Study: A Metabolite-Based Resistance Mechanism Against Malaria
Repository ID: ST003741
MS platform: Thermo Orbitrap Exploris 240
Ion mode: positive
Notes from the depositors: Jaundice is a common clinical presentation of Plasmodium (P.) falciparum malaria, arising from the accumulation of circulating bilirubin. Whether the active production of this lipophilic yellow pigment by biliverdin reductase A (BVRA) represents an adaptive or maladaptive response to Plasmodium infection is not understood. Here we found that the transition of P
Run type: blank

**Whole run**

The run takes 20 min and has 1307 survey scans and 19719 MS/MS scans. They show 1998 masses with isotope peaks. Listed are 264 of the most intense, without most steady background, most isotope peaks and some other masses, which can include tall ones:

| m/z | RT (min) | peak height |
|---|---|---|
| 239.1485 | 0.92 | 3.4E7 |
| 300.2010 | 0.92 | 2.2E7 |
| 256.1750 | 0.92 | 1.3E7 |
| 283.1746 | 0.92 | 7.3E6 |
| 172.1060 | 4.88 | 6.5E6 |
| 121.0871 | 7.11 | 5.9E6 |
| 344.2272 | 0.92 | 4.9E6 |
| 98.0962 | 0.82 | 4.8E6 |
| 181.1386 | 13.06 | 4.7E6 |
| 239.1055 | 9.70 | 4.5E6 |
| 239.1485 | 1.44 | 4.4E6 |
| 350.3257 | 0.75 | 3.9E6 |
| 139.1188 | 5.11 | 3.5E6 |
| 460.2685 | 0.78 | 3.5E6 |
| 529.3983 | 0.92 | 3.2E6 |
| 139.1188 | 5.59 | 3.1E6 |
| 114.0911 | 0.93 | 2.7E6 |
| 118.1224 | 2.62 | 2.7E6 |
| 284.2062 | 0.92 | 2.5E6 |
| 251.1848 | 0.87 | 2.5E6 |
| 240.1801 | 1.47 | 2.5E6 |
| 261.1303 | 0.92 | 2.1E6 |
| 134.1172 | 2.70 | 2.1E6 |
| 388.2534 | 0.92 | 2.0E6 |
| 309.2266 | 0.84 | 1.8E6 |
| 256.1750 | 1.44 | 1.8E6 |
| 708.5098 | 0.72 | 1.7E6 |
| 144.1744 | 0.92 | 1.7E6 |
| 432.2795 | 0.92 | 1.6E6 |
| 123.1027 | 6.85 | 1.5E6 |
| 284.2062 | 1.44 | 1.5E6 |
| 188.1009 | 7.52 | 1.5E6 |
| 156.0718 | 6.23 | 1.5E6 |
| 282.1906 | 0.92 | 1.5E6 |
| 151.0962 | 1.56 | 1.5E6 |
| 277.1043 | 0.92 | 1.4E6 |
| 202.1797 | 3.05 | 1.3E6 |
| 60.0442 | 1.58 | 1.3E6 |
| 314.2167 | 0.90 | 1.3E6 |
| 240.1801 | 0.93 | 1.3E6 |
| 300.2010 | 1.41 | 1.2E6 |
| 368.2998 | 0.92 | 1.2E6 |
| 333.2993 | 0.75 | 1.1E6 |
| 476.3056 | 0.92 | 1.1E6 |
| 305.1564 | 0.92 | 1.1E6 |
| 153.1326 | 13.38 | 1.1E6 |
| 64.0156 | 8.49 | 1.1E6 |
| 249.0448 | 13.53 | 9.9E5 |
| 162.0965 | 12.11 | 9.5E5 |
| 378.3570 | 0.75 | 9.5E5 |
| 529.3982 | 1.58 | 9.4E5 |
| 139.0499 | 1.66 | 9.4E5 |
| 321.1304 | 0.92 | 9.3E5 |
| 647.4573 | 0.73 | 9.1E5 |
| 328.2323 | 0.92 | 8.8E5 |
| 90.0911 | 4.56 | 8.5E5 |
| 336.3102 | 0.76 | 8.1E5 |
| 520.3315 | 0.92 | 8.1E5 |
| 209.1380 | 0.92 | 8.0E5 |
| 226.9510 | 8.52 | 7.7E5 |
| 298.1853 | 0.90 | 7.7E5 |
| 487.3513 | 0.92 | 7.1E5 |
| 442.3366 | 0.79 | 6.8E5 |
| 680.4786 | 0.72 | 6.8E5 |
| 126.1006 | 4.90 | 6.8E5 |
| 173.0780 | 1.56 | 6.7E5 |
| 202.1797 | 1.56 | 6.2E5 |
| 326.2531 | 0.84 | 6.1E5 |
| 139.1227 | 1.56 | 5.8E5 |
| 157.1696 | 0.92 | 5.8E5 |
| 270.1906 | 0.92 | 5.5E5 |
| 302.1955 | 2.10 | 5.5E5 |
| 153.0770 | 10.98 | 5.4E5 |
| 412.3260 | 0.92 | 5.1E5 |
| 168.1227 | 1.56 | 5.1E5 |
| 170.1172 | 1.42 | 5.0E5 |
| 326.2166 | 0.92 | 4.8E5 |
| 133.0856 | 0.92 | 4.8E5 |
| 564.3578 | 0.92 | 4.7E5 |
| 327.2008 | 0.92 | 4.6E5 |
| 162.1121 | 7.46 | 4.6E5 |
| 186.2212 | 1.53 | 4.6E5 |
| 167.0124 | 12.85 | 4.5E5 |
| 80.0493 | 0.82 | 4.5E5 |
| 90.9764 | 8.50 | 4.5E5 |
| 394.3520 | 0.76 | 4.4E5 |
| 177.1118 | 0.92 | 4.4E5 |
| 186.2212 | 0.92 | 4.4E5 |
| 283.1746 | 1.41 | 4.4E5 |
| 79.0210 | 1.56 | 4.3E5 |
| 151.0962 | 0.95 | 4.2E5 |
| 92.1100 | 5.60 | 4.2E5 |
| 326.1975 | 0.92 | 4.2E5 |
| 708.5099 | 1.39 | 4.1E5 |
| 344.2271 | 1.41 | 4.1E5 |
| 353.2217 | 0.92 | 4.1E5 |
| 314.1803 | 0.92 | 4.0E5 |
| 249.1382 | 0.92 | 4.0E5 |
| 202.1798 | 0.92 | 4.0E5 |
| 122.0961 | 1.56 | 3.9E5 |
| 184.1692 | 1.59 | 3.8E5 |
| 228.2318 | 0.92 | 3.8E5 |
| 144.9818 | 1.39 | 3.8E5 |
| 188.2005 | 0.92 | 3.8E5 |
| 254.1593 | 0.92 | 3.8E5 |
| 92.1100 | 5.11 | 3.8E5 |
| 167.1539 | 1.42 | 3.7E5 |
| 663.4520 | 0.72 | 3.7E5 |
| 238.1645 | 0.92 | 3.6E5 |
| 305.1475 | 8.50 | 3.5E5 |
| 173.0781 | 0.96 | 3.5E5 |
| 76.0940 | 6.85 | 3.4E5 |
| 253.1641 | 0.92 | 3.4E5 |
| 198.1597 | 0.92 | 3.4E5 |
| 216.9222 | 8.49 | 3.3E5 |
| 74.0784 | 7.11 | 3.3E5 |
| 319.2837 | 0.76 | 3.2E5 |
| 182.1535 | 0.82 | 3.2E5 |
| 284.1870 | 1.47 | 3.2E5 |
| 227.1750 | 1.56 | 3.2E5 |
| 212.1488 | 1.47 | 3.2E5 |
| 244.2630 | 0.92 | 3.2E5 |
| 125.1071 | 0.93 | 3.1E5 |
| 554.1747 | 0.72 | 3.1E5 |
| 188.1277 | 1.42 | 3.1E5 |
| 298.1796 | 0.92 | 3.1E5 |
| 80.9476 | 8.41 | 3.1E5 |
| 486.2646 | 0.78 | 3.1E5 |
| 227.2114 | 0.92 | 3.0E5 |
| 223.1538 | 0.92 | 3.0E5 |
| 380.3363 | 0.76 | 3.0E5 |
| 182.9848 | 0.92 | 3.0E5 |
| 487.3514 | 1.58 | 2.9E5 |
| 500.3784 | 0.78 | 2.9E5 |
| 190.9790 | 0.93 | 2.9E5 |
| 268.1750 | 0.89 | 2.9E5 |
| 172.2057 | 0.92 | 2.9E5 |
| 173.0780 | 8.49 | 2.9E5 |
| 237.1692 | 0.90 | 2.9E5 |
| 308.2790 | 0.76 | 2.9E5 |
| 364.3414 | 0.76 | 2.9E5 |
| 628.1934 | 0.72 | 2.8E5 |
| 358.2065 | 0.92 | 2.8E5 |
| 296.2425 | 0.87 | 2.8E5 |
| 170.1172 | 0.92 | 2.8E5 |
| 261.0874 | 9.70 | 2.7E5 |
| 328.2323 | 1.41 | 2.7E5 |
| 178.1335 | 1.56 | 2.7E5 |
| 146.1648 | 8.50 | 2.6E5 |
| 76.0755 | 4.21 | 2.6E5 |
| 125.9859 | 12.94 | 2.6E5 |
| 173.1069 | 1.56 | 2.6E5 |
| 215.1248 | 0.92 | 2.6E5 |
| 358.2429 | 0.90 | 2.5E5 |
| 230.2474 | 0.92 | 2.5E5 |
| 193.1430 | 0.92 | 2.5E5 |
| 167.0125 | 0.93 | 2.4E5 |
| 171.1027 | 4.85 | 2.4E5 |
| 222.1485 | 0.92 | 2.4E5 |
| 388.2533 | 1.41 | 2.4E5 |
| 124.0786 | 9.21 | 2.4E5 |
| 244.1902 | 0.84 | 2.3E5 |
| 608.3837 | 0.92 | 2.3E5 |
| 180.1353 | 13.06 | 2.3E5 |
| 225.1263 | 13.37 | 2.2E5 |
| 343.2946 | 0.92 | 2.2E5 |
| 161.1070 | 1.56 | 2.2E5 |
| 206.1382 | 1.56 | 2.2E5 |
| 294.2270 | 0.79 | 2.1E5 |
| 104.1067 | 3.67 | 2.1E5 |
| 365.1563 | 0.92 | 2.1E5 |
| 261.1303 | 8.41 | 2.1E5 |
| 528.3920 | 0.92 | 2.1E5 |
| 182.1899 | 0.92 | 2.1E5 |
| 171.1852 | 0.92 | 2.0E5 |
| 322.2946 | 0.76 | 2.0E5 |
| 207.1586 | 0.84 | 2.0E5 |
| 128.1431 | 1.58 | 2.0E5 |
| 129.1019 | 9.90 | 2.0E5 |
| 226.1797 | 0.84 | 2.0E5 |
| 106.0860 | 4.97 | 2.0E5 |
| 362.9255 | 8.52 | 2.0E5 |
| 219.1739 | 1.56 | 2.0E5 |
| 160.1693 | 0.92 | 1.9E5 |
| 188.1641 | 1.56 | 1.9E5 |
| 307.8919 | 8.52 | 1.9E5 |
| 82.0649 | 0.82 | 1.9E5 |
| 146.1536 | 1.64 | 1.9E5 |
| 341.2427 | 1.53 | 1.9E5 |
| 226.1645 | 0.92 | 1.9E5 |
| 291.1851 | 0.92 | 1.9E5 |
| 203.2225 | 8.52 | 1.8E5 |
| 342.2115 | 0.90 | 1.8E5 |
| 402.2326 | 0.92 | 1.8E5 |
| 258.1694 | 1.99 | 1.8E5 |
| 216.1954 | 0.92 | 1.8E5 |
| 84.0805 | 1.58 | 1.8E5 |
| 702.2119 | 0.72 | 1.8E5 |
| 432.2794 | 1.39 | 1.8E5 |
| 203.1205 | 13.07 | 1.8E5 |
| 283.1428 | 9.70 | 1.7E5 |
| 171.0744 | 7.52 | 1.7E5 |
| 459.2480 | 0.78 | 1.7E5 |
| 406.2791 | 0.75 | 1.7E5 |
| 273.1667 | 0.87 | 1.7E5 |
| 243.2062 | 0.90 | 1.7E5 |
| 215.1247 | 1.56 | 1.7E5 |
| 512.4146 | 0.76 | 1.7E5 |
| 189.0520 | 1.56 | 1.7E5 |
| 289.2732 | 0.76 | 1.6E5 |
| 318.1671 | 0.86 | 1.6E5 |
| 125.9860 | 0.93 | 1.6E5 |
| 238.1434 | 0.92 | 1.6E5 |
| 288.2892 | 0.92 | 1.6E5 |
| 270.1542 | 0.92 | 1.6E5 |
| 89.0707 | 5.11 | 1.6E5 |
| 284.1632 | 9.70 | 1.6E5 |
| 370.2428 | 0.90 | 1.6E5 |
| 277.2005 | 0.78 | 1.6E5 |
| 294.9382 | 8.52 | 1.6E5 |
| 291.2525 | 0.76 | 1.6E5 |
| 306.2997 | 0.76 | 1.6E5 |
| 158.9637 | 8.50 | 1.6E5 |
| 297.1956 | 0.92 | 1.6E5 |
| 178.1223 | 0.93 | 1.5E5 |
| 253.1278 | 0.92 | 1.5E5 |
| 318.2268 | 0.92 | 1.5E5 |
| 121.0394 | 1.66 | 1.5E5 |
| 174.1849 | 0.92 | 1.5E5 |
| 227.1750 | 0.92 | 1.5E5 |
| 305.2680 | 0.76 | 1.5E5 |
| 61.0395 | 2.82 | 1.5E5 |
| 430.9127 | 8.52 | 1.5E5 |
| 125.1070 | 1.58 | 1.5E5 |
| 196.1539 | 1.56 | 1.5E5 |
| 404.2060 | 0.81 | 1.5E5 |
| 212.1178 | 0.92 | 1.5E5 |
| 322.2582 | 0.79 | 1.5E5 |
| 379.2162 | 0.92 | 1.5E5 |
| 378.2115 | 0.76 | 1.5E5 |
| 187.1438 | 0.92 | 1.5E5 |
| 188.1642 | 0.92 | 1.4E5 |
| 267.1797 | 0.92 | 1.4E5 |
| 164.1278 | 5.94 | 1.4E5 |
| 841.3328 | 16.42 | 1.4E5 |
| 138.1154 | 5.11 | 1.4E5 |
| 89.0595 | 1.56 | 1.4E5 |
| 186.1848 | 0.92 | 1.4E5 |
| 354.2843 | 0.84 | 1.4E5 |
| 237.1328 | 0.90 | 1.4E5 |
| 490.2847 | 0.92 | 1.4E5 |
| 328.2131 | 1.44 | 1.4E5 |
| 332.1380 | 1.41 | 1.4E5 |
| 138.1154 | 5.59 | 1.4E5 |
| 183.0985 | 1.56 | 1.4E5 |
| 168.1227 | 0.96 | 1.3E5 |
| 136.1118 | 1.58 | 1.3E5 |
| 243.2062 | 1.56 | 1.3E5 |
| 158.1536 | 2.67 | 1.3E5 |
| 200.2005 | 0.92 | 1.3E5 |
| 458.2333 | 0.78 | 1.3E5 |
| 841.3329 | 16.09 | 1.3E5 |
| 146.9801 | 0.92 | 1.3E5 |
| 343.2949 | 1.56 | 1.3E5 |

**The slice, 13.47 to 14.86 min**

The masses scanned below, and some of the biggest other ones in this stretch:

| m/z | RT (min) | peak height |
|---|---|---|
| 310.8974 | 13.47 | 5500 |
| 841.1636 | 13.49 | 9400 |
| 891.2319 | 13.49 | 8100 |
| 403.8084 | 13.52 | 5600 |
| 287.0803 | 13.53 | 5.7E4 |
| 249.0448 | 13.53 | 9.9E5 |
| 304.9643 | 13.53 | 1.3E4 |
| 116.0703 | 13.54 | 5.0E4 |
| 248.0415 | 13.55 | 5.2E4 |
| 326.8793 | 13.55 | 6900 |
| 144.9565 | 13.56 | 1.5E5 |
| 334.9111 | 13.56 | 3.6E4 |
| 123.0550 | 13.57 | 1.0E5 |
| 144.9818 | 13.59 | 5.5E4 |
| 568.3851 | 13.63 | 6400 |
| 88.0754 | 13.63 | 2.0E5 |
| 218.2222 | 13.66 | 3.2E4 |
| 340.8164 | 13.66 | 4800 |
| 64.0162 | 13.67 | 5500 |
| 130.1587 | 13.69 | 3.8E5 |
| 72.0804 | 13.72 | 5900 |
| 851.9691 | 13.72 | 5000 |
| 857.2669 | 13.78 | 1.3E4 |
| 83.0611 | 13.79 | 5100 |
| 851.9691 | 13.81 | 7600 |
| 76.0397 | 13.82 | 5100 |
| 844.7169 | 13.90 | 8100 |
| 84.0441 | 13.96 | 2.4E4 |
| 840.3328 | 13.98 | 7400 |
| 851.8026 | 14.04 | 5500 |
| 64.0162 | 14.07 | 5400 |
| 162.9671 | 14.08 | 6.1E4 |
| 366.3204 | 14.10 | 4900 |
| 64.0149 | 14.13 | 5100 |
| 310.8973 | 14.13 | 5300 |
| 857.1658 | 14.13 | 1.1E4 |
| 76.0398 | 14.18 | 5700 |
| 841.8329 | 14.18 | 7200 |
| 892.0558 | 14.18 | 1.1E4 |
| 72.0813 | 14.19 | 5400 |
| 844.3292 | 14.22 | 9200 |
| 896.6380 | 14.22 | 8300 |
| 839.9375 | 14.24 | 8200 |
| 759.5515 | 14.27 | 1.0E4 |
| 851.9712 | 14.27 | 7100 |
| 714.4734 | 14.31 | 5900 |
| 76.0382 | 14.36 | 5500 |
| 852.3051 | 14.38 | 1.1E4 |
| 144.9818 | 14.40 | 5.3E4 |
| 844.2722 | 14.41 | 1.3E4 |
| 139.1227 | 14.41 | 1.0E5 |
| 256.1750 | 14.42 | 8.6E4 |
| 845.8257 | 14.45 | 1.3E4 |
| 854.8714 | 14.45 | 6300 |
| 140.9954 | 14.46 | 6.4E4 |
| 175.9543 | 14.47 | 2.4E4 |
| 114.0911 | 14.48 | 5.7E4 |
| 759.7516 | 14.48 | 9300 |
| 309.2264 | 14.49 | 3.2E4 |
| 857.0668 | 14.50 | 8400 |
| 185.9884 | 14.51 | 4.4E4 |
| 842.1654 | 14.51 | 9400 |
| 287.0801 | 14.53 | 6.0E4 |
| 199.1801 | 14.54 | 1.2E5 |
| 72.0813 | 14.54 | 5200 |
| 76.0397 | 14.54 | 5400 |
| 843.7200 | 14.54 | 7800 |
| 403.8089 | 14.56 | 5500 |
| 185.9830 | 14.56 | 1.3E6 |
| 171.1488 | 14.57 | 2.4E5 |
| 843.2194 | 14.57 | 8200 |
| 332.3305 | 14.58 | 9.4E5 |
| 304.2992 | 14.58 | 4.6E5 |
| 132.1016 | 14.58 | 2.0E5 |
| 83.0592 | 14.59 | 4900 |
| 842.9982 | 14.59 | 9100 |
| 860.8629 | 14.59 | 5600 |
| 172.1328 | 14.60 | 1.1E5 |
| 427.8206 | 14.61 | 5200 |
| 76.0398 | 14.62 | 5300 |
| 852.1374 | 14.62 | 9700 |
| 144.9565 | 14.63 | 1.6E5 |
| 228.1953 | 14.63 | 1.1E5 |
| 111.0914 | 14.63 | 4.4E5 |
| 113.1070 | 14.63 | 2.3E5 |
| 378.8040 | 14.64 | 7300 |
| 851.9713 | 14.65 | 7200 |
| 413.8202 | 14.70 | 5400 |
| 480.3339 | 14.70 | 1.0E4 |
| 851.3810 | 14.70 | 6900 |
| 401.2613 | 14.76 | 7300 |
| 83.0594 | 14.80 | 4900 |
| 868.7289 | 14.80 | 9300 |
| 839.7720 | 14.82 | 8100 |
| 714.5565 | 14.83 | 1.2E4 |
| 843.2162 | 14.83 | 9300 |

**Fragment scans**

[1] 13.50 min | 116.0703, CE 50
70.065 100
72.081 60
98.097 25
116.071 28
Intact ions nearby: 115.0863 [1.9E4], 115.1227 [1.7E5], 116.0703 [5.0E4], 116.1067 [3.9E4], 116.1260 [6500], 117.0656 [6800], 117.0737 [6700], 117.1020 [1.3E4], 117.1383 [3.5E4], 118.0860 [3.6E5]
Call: Losses from the precursor: CO2 to 72.081, CH2O2 to 70.065. Tentatively Proline, O=C(O)C1CCCN1 (C5H9NO2, [M+H]+).
Structure candidates for C5H9NO2 [M+H]+, most likely first:
  Proline, O=C(O)C1CCCN1 (52%)
  Allylglycine, C=CCC(N)C(=O)O (3%)
  other (45%)

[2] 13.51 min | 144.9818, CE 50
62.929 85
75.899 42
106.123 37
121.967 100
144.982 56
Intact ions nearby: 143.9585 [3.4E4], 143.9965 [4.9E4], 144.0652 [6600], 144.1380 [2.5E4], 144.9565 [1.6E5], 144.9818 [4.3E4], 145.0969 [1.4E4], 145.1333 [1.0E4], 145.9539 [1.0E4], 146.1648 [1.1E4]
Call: Reads as inorganic or metal-containing ion. The spectrum may be mixed.

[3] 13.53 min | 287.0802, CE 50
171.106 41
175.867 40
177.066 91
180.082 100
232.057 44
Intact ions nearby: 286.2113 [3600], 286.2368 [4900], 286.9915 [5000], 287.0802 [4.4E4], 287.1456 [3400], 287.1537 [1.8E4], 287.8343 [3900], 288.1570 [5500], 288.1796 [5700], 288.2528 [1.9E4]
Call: Tentative composition C9H21O6P2+. A better scan would help confirm this.
Structure candidates for C9H20O6P2 [M+H]+, most likely first:
  CCC1(COP(C)(=O)OC)COP(C)(=O)OC1 (33%)
  other (67%)

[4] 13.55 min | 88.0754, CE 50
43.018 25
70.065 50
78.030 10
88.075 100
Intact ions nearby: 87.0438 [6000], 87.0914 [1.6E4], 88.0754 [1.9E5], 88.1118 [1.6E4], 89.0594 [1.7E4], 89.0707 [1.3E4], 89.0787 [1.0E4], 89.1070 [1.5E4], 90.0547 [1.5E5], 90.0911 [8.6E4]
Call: Losses from the precursor: H2O to 70.065, C2H7N to 43.018. C4H10NO+; most likely C4H9NO as [M+H]+. No structure assigned.
Structure candidates for C4H9NO [M+H]+, most likely first:
  2-(1-Aziridinyl)ethanol, OCCN1CC1 (10%)
  3-aminobut-3-en-2-ol, C=C(N)C(C)O (5%)
  other (85%)

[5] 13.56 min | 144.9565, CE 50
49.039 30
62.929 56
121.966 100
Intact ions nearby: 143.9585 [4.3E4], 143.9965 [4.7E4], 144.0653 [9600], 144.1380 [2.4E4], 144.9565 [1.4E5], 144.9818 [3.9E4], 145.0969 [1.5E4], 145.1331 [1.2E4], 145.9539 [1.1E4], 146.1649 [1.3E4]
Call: Reads as inorganic or metal-containing ion.

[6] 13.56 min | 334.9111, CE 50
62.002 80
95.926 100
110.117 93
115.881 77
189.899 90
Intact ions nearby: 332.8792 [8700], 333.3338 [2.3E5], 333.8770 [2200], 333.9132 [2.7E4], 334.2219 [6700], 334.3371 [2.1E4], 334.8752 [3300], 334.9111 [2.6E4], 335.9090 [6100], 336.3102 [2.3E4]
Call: Reads as inorganic or metal-containing ion.

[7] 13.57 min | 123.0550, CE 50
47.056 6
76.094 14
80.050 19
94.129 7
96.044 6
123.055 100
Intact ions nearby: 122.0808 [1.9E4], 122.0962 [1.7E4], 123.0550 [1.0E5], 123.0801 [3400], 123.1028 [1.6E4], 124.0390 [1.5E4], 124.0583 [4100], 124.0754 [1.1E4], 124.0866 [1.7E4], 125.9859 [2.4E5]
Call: Losses from the precursor: HCN to 96.044, HNCO to 80.050. C6H7N2O+; most likely C6H6N2O as [M+H]+. No structure assigned.

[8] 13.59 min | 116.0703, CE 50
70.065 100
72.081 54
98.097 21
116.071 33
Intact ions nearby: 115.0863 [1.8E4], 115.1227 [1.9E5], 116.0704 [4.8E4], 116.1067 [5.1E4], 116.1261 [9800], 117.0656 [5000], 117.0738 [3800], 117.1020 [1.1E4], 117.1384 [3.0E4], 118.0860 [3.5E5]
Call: Losses from the precursor: CO2 to 72.081, CH2O2 to 70.065. Tentatively Proline, O=C(O)C1CCCN1 (C5H9NO2, [M+H]+). The spectrum may be mixed.
Structure candidates for C5H9NO2 [M+H]+, most likely first:
  Proline, O=C(O)C1CCCN1 (52%)
  Allylglycine, C=CCC(N)C(=O)O (3%)
  other (45%)

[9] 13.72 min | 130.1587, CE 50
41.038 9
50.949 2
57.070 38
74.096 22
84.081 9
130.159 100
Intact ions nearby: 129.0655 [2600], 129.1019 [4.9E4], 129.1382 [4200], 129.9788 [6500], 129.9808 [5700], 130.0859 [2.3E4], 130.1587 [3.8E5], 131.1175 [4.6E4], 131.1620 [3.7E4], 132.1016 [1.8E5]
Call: Ion formula C8H20N+; adduct and structure open. Likely class: Organonitrogen compounds.

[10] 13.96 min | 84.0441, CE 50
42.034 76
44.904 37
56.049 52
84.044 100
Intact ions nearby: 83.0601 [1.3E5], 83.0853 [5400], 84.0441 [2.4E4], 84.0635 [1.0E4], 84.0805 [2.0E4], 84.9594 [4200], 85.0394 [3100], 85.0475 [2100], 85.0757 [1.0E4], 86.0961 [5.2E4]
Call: Losses from the precursor: CO to 56.049, C2H2O to 42.034. Tentative composition C4H6NO+. A better scan would help confirm this. The spectrum may be mixed.

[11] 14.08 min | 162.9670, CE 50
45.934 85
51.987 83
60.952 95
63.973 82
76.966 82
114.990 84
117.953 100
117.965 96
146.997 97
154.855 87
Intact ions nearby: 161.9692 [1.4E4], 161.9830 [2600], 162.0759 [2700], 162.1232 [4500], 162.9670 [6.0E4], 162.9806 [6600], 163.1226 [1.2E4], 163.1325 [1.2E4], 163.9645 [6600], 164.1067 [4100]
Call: Reads as inorganic or metal-containing ion.

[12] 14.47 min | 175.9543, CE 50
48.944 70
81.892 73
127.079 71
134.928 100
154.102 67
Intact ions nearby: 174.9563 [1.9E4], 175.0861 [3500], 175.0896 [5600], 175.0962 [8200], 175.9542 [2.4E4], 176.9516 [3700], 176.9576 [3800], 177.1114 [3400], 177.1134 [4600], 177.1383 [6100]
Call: Reads as inorganic or metal-containing ion.

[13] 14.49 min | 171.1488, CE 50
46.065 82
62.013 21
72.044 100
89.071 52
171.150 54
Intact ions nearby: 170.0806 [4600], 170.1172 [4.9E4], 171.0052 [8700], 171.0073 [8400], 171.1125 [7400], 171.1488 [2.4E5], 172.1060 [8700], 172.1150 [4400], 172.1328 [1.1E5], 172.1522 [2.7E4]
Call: C9H19N2O+; most likely C9H18N2O as [M+H]+. No structure assigned. Likely class: Organic carbonic acids and derivatives.
Structure candidates for C9H18N2O [M+H]+, most likely first:
  3-Cyclohexyl-1,1-dimethylurea, CN(C)C(=O)NC1CCCCC1 (8%)
  1-Cyclohexyl-3-ethylurea, CCNC(=O)NC1CCCCC1 (6%)
  other (86%)

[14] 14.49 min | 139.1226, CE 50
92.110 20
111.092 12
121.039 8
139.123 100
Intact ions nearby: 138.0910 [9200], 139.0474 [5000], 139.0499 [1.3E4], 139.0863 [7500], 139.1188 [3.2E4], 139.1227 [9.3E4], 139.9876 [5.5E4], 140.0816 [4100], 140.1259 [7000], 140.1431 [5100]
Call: Losses from the precursor: C2H4 to 111.092. Ion formula C8H15N2+; adduct and structure open. A better scan would help confirm this.

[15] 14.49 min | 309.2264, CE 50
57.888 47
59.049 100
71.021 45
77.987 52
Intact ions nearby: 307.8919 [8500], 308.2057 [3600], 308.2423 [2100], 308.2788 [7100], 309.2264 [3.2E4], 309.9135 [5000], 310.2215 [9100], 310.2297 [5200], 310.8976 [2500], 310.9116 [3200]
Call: Tentative composition C15H33O6+. A better scan would help confirm this. Much of the strong signal is not assigned to this ion.

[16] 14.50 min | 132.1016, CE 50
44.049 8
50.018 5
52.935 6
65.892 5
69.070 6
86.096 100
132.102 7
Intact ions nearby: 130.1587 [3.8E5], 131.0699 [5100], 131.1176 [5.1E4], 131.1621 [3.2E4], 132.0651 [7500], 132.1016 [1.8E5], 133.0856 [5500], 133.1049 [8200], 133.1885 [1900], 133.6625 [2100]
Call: Losses from the precursor: CH2O2 to 86.096. Likely Leucine, CC(C)CC(N)C(=O)O or a close isomer (C6H13NO2, [M+H]+). Likely class: Carboxylic acids and derivatives.

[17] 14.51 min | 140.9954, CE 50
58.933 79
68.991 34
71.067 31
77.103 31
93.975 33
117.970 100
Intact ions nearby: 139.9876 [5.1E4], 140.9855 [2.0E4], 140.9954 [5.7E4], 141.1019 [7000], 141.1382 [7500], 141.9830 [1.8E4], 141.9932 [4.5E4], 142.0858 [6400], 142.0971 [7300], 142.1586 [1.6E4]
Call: Reads as inorganic or metal-containing ion. A better scan would help confirm this.

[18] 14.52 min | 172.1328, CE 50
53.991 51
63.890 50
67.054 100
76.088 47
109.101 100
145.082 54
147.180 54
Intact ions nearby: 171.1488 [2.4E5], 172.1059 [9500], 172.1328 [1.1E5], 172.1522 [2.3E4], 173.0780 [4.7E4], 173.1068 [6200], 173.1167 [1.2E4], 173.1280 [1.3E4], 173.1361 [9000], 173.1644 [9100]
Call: Ion formula C9H18NO2+; adduct and structure open. Much of the strong signal is not assigned to this ion.

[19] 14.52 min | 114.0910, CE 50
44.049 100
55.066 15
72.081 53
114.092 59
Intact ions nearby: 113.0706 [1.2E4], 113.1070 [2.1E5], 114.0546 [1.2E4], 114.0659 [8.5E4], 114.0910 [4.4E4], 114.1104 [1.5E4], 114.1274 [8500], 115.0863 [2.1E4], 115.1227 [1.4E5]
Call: Losses from the precursor: C2H2O to 72.081. C6H12NO+; most likely C6H11NO as [M+H]+. No structure assigned. The spectrum may be mixed.
Structure candidates for C6H11NO [M+H]+, most likely first:
  1-(2,3-dimethylaziridin-1-yl)ethanone, CC(=O)N1C(C)C1C (9%)
  1-(2,2-dimethylaziridin-1-yl)ethanone, CC(=O)N1CC1(C)C (4%)
  N-acetylpyrrolidine, CC(=O)N1CCCC1 (4%)
  other (83%)

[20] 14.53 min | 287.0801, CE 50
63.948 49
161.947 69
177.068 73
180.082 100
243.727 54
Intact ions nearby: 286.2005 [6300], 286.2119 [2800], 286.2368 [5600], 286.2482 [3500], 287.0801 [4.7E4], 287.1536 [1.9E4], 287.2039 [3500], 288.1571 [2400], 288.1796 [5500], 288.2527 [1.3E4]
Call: C9H21O6P2+; most likely C9H20O6P2 as [M+H]+. No structure assigned. A better scan would help confirm this.
Structure candidates for C9H20O6P2 [M+H]+, most likely first:
  CCC1(COP(C)(=O)OC)COP(C)(=O)OC1 (38%)
  other (62%)

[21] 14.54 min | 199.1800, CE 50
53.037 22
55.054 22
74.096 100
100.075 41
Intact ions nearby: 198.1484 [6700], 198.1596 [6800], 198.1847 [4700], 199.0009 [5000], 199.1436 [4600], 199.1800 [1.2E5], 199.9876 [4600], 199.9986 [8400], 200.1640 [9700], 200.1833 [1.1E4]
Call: C11H23N2O+; most likely C11H22N2O as [M+H]+. No structure assigned. Likely class: Organic carbonic acids and derivatives.
Structure candidates for C11H22N2O [M+H]+, most likely first:
  3-cyclohexyl-1,1-diethylurea, CCN(CC)C(=O)NC1CCCCC1 (29%)
  other (71%)

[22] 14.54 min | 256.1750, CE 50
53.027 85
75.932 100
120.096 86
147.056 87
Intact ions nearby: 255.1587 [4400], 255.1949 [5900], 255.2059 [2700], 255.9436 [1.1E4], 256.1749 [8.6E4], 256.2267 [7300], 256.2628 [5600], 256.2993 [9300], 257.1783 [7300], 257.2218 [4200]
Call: Ion formula C10H26NO6+; adduct and structure open. Another ion of the same compound would help confirm this. Much of the strong signal is not assigned to this ion.

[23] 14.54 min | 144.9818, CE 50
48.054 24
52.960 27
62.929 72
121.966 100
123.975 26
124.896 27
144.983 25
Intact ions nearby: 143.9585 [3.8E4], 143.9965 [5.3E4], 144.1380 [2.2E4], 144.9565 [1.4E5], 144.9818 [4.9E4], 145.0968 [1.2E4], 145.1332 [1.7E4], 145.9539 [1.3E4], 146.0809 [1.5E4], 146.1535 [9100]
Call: Reads as inorganic or metal-containing ion. The spectrum may be mixed.

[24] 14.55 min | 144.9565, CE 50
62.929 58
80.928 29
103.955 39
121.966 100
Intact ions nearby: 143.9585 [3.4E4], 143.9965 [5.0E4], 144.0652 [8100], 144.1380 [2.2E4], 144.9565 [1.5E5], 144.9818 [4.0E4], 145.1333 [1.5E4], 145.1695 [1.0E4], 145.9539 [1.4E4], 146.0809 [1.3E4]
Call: Reads as inorganic or metal-containing ion.

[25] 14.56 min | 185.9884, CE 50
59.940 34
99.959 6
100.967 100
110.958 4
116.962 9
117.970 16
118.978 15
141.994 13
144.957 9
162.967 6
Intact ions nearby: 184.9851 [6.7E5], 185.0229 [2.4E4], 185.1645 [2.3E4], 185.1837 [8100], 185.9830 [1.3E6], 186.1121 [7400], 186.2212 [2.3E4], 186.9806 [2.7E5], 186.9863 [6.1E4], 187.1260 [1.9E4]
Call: Reads as inorganic or metal-containing ion. The spectrum may be mixed.

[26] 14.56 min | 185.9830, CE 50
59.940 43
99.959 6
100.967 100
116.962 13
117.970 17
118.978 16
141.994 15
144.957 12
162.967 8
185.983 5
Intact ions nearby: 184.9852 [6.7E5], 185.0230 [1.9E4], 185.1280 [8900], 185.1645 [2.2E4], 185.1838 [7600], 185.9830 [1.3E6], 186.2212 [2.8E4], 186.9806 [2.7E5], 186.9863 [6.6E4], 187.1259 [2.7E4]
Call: Reads as inorganic or metal-containing ion.

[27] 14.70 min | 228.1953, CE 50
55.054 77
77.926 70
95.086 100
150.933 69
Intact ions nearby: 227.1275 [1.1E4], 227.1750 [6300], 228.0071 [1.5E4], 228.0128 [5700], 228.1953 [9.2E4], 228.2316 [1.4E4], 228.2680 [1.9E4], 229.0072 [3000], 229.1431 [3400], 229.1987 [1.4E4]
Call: Ion formula C13H26NO2+; adduct and structure open.

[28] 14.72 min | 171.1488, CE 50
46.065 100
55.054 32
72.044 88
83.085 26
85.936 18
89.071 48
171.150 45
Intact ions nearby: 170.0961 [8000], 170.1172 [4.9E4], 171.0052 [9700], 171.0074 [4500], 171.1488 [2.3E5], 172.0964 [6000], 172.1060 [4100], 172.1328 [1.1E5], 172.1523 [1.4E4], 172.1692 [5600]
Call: 3-Cyclohexyl-1,1-dimethylurea, CN(C)C(=O)NC1CCCCC1; C9H18N2O, [M+H]+. No standard was run. Likely class: Organic carbonic acids and derivatives.
Structure candidates for C9H18N2O [M+H]+, most likely first:
  3-Cyclohexyl-1,1-dimethylurea, CN(C)C(=O)NC1CCCCC1 (92%)
  other (8%)

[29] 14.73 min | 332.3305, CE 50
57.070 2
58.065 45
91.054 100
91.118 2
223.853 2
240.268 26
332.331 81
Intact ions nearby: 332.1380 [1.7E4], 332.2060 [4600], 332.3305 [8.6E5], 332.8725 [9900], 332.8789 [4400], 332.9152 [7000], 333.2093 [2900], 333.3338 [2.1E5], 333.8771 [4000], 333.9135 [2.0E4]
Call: Ion formula C23H42N+; adduct and structure open. Likely class: Benzene and substituted derivatives.

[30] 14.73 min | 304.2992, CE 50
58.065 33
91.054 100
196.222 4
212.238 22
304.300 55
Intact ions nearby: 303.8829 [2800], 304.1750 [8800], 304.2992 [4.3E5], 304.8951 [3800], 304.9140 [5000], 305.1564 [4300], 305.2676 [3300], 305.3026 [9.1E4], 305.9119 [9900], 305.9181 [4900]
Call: Benzododecinium, CCCCCCCCCCCC[N+](C)(C)Cc1ccccc1 or a close isomer (C21H38N, [M]+). Likely class: Benzene and substituted derivatives.

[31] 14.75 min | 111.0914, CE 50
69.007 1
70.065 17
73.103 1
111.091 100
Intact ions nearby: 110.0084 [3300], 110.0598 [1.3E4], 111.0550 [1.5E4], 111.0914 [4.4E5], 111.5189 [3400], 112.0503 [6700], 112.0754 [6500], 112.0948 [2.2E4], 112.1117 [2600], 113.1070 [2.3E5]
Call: Ion formula C6H11N2+; adduct and structure open.

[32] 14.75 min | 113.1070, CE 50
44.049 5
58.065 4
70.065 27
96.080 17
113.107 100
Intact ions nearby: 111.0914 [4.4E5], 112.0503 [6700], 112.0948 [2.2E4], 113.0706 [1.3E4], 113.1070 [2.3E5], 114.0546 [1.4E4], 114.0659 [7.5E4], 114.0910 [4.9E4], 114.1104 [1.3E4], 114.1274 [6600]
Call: C6H13N2+; most likely C6H12N2 as [M+H]+. No structure assigned.

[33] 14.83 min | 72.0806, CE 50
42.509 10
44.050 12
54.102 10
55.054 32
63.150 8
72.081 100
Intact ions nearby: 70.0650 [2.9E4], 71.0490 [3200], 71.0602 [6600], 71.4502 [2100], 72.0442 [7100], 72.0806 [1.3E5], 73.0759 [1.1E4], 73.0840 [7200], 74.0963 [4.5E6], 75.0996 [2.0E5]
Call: Losses from the precursor: NH3 to 55.054, C2H4 to 44.050. C4H10N+; most likely C4H9N as [M+H]+. No structure assigned.
Structure candidates, most likely first:
  Pyrrolidine, C1CCNC1 as [M+H]+ (22%)
  1-aminobutan-2-ol, CCC(O)CN as [M+H-H2O]+ (3%)
  other (75%)

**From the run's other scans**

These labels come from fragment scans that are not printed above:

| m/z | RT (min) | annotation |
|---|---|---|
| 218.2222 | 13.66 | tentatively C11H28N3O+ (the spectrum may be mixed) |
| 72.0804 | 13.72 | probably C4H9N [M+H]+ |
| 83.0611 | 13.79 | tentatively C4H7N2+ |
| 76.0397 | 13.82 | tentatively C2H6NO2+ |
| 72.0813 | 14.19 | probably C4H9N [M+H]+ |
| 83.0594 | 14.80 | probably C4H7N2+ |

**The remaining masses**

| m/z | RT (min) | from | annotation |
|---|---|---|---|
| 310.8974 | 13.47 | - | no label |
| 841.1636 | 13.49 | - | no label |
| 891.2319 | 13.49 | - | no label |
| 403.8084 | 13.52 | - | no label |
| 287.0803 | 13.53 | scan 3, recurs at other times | tentatively C9H21O6P2+ (perhaps background, or a peak's tail) |
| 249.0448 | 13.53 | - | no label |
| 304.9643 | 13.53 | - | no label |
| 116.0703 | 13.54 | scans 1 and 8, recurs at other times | tentatively Proline, C5H9NO2 [M+H]+ (perhaps background, or a peak's tail) |
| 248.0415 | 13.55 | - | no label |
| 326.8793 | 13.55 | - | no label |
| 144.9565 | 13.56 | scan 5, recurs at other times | probably an inorganic or metal-containing ion (perhaps background, or a peak's tail) |
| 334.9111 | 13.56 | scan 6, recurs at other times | probably an inorganic or metal-containing ion (perhaps background, or a peak's tail) |
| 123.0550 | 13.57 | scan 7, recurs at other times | probably C6H6N2O [M+H]+ (perhaps background, or a peak's tail) |
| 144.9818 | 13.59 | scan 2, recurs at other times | probably an inorganic or metal-containing ion (perhaps background, or a peak's tail) |
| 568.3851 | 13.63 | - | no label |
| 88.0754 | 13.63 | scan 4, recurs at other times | probably C4H9NO [M+H]+ (perhaps background, or a peak's tail) |
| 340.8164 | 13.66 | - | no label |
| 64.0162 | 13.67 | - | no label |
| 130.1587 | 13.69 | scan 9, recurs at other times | C8H20N+ (perhaps background, or a peak's tail) |
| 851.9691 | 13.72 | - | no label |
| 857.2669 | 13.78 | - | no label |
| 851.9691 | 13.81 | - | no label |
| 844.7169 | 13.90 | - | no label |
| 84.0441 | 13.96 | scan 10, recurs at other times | tentatively C4H6NO+ (the spectrum may be mixed) (perhaps background, or a peak's tail) |
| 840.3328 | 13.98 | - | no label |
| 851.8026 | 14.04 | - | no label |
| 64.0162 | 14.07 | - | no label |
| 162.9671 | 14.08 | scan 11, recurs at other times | probably an inorganic or metal-containing ion (perhaps background, or a peak's tail) |
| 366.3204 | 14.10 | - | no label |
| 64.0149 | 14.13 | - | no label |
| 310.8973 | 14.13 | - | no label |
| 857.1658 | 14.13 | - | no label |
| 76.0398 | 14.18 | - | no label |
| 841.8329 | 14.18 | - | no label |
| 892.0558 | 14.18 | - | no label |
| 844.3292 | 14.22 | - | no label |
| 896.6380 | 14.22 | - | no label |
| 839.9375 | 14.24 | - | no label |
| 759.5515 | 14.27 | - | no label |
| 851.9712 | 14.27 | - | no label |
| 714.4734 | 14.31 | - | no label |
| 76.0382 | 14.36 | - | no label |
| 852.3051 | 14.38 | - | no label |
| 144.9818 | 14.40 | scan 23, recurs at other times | probably an inorganic or metal-containing ion (perhaps background, or a peak's tail) |
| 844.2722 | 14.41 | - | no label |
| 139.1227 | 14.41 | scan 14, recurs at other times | probably C8H15N2+ (perhaps background, or a peak's tail) |
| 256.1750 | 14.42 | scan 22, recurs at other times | probably C10H26NO6+ (the spectrum may be mixed) (perhaps background, or a peak's tail) |
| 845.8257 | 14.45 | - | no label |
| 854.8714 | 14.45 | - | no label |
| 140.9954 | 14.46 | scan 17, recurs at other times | probably an inorganic or metal-containing ion (perhaps background, or a peak's tail) |
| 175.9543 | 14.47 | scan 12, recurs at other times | probably an inorganic or metal-containing ion (perhaps background, or a peak's tail) |
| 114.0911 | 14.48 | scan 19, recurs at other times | probably C6H11NO [M+H]+ (the spectrum may be mixed) (perhaps background, or a peak's tail) |
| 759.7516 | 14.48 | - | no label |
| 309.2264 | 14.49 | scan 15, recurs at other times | tentatively C15H33O6+ (the spectrum may be mixed) (perhaps background, or a peak's tail) |
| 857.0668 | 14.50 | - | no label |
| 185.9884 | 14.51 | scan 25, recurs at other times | probably an inorganic or metal-containing ion (perhaps background, or a peak's tail) |
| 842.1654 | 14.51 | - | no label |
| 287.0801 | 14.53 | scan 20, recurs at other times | probably C9H20O6P2 [M+H]+ (perhaps background, or a peak's tail) |
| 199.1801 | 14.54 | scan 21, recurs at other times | probably C11H22N2O [M+H]+ (perhaps background, or a peak's tail) |
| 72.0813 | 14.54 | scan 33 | probably C4H9N [M+H]+ |
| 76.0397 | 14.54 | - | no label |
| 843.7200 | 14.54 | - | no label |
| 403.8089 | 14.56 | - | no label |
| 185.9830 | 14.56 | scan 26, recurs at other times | probably an inorganic or metal-containing ion (perhaps background, or a peak's tail) |
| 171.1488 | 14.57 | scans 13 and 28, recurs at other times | 3-Cyclohexyl-1,1-dimethylurea, C9H18N2O [M+H]+ (perhaps background, or a peak's tail) |
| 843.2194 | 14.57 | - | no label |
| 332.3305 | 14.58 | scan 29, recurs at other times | C23H42N+ (perhaps background, or a peak's tail) |
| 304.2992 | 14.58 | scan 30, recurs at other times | Benzododecinium or an isomer, C21H38N [M]+, usually a lab contaminant (perhaps background, or a peak's tail) |
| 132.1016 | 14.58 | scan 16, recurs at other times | likely Leucine or an isomer, C6H13NO2 [M+H]+ (perhaps background, or a peak's tail) |
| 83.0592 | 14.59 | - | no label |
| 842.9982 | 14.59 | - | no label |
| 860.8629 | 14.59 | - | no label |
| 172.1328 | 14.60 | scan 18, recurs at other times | probably C9H18NO2+ (the spectrum may be mixed) (perhaps background, or a peak's tail) |
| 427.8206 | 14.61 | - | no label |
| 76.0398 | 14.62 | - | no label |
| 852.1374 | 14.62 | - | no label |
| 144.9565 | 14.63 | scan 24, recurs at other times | probably an inorganic or metal-containing ion (perhaps background, or a peak's tail) |
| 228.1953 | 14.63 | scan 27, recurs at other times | C13H26NO2+ (perhaps background, or a peak's tail) |
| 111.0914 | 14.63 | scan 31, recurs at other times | C6H11N2+ (perhaps background, or a peak's tail) |
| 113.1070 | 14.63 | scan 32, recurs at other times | probably C6H12N2 [M+H]+ (perhaps background, or a peak's tail) |
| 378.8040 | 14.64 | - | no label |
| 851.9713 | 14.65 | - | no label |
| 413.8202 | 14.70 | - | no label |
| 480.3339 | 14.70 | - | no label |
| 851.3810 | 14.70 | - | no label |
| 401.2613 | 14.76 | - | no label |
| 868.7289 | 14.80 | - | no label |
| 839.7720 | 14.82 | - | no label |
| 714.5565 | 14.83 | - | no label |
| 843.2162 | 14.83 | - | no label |